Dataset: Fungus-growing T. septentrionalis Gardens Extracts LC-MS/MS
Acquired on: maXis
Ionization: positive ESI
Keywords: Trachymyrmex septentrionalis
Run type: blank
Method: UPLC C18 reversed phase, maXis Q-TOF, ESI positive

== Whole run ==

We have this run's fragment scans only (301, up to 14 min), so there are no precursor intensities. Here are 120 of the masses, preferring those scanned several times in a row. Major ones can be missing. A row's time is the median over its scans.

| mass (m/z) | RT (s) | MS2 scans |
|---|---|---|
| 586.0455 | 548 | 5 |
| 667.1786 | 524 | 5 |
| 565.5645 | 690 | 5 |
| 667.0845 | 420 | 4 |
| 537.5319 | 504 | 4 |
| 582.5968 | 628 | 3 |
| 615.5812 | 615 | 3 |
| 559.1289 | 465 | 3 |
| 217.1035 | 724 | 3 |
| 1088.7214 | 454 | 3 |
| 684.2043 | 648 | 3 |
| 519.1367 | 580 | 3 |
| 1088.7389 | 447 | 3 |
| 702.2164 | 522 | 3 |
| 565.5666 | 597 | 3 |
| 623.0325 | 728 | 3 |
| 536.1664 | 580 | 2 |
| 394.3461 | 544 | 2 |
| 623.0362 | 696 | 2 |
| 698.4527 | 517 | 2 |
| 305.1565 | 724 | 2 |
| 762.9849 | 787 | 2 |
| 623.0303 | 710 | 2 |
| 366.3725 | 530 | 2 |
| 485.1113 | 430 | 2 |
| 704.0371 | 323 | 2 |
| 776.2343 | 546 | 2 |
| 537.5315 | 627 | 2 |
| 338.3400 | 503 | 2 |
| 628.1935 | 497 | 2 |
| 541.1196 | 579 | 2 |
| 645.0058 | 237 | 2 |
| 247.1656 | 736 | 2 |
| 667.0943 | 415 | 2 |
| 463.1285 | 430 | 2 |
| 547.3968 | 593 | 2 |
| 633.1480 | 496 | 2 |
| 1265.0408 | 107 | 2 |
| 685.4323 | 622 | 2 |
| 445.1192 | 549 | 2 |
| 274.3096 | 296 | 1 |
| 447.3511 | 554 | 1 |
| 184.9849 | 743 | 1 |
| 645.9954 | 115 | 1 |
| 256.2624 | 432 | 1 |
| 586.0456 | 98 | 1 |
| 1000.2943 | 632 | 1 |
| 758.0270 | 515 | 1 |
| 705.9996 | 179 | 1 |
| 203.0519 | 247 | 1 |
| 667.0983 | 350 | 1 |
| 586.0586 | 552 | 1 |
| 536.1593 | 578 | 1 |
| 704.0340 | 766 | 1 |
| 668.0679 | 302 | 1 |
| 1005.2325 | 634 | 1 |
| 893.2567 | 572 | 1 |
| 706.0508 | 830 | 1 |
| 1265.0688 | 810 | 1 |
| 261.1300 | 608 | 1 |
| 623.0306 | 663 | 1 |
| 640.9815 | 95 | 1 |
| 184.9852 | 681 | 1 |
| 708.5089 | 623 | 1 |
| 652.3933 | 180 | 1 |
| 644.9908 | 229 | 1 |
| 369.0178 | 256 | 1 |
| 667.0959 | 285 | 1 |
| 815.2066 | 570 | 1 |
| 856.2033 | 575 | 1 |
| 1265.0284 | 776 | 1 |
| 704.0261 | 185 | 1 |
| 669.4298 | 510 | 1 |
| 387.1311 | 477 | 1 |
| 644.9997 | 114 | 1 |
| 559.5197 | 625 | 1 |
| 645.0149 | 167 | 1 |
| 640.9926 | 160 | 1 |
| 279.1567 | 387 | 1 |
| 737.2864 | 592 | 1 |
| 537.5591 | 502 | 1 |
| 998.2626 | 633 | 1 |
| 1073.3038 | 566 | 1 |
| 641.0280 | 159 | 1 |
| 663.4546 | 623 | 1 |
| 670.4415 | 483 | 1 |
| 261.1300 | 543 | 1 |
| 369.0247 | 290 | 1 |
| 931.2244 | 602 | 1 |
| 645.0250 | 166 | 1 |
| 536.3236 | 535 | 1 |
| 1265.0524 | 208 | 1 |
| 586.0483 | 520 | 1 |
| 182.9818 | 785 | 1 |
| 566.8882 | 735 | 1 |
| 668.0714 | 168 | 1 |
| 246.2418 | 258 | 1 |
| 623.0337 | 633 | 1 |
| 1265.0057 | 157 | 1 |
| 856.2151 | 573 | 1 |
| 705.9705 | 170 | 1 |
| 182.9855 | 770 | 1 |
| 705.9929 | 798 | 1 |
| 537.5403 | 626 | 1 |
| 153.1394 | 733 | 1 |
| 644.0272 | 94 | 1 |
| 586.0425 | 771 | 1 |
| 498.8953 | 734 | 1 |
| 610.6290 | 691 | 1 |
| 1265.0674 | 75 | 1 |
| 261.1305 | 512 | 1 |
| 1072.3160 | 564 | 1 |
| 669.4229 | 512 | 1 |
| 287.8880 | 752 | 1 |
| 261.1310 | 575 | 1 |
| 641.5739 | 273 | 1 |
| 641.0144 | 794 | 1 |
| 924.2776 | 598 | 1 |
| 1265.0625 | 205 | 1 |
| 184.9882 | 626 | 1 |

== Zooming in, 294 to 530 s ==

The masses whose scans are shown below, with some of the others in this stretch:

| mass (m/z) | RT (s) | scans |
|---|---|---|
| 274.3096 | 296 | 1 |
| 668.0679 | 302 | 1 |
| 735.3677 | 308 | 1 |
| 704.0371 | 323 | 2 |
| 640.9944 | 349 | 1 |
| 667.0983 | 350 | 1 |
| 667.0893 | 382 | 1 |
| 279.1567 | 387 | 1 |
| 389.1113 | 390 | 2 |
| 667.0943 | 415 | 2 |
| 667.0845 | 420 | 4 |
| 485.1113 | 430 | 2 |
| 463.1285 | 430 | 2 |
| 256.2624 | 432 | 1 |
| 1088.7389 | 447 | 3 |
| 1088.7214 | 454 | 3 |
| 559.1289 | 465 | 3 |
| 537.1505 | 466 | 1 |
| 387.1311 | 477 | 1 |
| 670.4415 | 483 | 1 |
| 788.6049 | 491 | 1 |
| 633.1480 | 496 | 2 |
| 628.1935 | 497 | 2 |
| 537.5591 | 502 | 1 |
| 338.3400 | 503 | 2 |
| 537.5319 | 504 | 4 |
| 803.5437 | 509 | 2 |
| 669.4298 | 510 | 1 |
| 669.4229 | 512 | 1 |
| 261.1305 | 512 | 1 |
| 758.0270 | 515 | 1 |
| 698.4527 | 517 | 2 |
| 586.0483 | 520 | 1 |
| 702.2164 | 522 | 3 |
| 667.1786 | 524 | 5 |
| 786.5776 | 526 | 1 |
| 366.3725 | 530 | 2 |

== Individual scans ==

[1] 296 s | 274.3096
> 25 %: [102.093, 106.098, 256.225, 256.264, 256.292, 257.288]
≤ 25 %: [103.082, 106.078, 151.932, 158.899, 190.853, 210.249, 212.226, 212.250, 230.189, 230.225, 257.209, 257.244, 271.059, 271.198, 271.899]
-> No formula scored well. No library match.

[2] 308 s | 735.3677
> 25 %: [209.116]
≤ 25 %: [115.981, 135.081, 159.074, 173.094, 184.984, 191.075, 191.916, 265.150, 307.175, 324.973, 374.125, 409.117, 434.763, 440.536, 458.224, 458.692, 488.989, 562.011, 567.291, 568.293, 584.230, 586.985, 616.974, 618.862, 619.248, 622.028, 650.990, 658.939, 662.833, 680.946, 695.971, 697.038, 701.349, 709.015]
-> Best ion formula, uncertain: C42H55O11+. This scan alone may not settle the call.

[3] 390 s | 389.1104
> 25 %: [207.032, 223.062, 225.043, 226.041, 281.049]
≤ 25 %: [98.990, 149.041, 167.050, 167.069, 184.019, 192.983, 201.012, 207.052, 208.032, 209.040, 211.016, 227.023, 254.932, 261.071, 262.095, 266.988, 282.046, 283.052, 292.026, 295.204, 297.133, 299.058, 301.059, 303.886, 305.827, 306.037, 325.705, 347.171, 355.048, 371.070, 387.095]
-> No formula scored well. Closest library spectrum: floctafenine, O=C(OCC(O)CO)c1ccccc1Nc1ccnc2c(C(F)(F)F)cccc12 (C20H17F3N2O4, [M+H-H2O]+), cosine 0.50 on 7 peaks; too weak to name it.

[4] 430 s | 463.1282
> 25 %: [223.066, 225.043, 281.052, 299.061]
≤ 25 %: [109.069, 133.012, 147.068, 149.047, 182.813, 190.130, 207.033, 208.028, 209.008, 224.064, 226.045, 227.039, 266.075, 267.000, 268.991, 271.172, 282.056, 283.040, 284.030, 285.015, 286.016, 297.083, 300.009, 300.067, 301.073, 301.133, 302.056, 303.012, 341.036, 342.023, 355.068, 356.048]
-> No formula scored well. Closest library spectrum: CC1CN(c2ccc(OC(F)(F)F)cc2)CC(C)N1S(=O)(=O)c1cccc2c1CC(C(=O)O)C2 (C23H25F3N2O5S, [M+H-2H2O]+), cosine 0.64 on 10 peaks; too weak to name it.

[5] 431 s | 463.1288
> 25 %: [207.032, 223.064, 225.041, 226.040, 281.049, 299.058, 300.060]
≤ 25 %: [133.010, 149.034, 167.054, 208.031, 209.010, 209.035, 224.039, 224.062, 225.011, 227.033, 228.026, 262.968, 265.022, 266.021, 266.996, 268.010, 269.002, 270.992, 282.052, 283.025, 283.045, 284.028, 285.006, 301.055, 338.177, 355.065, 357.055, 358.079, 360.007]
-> No formula scored well. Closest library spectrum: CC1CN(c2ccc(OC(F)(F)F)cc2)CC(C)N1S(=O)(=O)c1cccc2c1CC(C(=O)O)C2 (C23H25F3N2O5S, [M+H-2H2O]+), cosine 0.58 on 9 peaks; too weak to name it.

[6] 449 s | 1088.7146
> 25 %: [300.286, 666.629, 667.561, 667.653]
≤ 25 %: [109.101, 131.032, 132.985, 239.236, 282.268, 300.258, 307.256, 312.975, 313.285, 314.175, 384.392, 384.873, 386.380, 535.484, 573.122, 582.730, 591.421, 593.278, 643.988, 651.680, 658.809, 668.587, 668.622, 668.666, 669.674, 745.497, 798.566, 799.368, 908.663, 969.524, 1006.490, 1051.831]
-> Best ion formula, uncertain: C54H107NO18P+. This scan alone may not settle the call. Estimated probability 0.73.
Peak assignments:
109.101 C8H13+
239.236 C16H31O+
312.975 C11H6O9P+
386.380 C27H48N+
651.680 C47H87+
667.561 C37H80O7P+
668.622 C41H82NO5+
668.666 C46H86NO+
669.674 C43H89O4+
745.497 C36H73O15+
908.663 C48H95NO12P+
Ranked candidates for C54H106NO18P [M+H]+:
MIPC t18:0/24:0, CCCCCCCCCCCCCCCCCCCCCCC(O)C(=O)NC(COP(=O)(O)OC1C(O)C(O)C(O)C(O)C1OC1OC(CO)C(O)C(O)C1O)C(O)C(O)CCCCCCCCCCCCCC: 13%
MIPC t20:0/22:0, CCCCCCCCCCCCCCCCCCCCC(O)C(=O)NC(COP(=O)(O)OC1C(O)C(O)C(O)C(O)C1OC1OC(CO)C(O)C(O)C1O)C(O)C(O)CCCCCCCCCCCCCCCC: 8%
something else: 79%

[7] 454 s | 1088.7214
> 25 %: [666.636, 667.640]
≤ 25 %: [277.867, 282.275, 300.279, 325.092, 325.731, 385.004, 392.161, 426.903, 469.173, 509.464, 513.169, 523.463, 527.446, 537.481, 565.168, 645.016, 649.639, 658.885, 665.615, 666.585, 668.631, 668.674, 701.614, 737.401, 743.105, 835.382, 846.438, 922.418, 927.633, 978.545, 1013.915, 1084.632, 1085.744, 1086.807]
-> Likely formula C54H106NO18P ([M+H]+, ion C54H107NO18P+). Estimated probability 0.75.
Peak assignments:
392.161 C20H27NO5P+
666.585 C37H81NO6P+
668.674 C46H86NO+
927.633 C51H92O12P+
Ranked candidates for C54H106NO18P [M+H]+:
MIPC t18:0/24:0, CCCCCCCCCCCCCCCCCCCCCCC(O)C(=O)NC(COP(=O)(O)OC1C(O)C(O)C(O)C(O)C1OC1OC(CO)C(O)C(O)C1O)C(O)C(O)CCCCCCCCCCCCCC: 21%
MIPC t20:0/22:0, CCCCCCCCCCCCCCCCCCCCC(O)C(=O)NC(COP(=O)(O)OC1C(O)C(O)C(O)C(O)C1OC1OC(CO)C(O)C(O)C1O)C(O)C(O)CCCCCCCCCCCCCCCC: 13%
something else: 66%

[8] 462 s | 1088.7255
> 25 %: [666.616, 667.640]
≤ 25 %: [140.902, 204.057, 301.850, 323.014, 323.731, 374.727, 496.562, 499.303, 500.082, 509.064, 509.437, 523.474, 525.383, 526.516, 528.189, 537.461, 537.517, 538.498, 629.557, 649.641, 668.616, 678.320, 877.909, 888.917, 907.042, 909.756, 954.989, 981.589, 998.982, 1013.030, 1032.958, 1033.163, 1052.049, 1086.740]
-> Best ion formula, uncertain: C54H107NO18P+. This scan alone may not settle the call.

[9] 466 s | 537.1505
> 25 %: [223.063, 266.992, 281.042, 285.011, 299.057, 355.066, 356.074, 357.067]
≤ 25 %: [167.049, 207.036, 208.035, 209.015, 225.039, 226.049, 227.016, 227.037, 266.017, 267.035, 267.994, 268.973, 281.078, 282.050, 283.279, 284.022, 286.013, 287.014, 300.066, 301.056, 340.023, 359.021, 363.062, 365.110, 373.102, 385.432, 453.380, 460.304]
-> Likely siloxane background ion. This scan alone may not settle the call. Estimated probability 0.92.

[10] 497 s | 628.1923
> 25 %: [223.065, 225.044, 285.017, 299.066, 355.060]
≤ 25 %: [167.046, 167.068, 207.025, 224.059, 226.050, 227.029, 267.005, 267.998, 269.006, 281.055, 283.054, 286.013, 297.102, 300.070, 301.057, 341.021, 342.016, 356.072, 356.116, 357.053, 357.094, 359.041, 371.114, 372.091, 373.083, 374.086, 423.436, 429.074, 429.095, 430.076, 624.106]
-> Likely siloxane background ion. This scan alone may not settle the call. Estimated probability 0.93.

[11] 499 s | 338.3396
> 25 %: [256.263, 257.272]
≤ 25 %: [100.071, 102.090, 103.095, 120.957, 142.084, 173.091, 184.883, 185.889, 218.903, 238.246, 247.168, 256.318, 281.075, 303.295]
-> [M+H]+ of C22H43NO; a weak lead is N-cyclohexylhexadecanamide, CCCCCCCCCCCCCCCC(=O)NC1CCCCC1 or something close to it. This scan alone may not settle the call. Estimated probability 0.64.
Peak assignments:
102.090 C5H12NO+
256.263 C16H34NO+ (loss of C6H10)

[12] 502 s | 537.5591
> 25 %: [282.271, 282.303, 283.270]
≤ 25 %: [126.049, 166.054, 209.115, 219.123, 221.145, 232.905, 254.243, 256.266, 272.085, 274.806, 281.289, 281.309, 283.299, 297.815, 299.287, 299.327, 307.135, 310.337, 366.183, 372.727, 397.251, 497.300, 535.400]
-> Best ion formula, uncertain: C36H73O2+. Much of the strong signal is not assigned to this ion.

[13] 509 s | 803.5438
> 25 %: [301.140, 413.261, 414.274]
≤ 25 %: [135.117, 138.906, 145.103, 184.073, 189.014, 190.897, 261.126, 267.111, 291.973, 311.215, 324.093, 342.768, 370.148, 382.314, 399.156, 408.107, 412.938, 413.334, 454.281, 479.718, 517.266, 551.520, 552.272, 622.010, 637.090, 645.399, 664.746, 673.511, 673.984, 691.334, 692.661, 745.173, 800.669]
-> Best ion formula, uncertain: C48H76NaO8+. Much of the strong signal is not assigned to this ion.

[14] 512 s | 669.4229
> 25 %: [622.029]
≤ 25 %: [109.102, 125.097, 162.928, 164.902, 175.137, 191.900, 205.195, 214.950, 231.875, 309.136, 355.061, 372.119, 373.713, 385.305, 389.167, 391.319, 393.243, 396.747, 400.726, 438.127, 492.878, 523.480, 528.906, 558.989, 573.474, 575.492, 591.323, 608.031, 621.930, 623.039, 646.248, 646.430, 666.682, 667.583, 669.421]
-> Low-mass fragments fit 125.097 C8H13O+, 109.102 C8H13+. No formula scored well. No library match.

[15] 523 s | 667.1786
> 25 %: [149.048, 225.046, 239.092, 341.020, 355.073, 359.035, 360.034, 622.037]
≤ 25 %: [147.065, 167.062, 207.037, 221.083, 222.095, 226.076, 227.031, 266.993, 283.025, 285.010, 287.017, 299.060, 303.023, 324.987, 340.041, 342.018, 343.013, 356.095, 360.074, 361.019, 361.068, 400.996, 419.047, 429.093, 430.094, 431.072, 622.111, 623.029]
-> Likely siloxane background ion. This scan alone may not settle the call. Estimated probability 0.93.

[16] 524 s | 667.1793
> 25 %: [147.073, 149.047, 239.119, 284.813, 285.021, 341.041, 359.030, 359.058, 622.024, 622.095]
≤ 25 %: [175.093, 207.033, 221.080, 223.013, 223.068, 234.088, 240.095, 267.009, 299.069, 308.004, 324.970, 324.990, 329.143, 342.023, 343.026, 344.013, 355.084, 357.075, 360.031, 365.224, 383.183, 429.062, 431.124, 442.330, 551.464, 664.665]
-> Likely siloxane background ion. This scan alone may not settle the call. Estimated probability 0.93.

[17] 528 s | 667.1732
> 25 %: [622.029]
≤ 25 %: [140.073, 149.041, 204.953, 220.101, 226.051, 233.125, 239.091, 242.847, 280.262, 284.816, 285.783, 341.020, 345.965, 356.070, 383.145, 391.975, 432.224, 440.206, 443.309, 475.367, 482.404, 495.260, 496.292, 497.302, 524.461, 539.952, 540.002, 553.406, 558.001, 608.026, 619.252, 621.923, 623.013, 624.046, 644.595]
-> Likely siloxane background ion. This scan alone may not settle the call. Estimated probability 0.92.

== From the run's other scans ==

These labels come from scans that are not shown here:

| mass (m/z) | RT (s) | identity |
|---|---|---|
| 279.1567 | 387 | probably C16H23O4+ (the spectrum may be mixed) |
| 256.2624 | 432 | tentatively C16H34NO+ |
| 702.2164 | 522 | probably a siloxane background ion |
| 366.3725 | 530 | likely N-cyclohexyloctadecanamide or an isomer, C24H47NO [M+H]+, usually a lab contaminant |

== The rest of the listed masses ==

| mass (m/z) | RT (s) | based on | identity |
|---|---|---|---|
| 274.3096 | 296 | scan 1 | no label |
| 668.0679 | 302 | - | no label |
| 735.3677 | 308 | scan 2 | tentatively C42H55O11+ |
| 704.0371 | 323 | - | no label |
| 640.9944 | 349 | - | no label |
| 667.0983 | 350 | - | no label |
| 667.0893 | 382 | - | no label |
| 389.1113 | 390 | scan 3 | no label |
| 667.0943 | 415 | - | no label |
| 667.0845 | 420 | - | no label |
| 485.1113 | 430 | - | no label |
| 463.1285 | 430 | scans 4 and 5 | no label |
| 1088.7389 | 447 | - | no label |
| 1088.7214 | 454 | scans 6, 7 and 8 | probably C54H106NO18P [M+H]+ |
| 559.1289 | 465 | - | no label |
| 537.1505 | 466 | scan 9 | probably a siloxane background ion |
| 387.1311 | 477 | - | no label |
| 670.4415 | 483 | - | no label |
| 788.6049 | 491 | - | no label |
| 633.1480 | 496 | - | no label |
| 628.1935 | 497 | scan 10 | probably a siloxane background ion |
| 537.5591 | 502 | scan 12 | tentatively C36H73O2+ (the spectrum may be mixed) |
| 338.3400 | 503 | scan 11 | tentatively N-cyclohexylhexadecanamide or an isomer, C22H43NO [M+H]+, usually a lab contaminant |
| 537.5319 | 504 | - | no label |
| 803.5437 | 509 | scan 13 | tentatively C48H76NaO8+ (the spectrum may be mixed) |
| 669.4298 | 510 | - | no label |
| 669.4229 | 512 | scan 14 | no label |
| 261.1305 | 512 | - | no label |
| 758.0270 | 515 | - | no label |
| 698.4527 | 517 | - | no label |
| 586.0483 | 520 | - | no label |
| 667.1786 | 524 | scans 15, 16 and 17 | probably a siloxane background ion |
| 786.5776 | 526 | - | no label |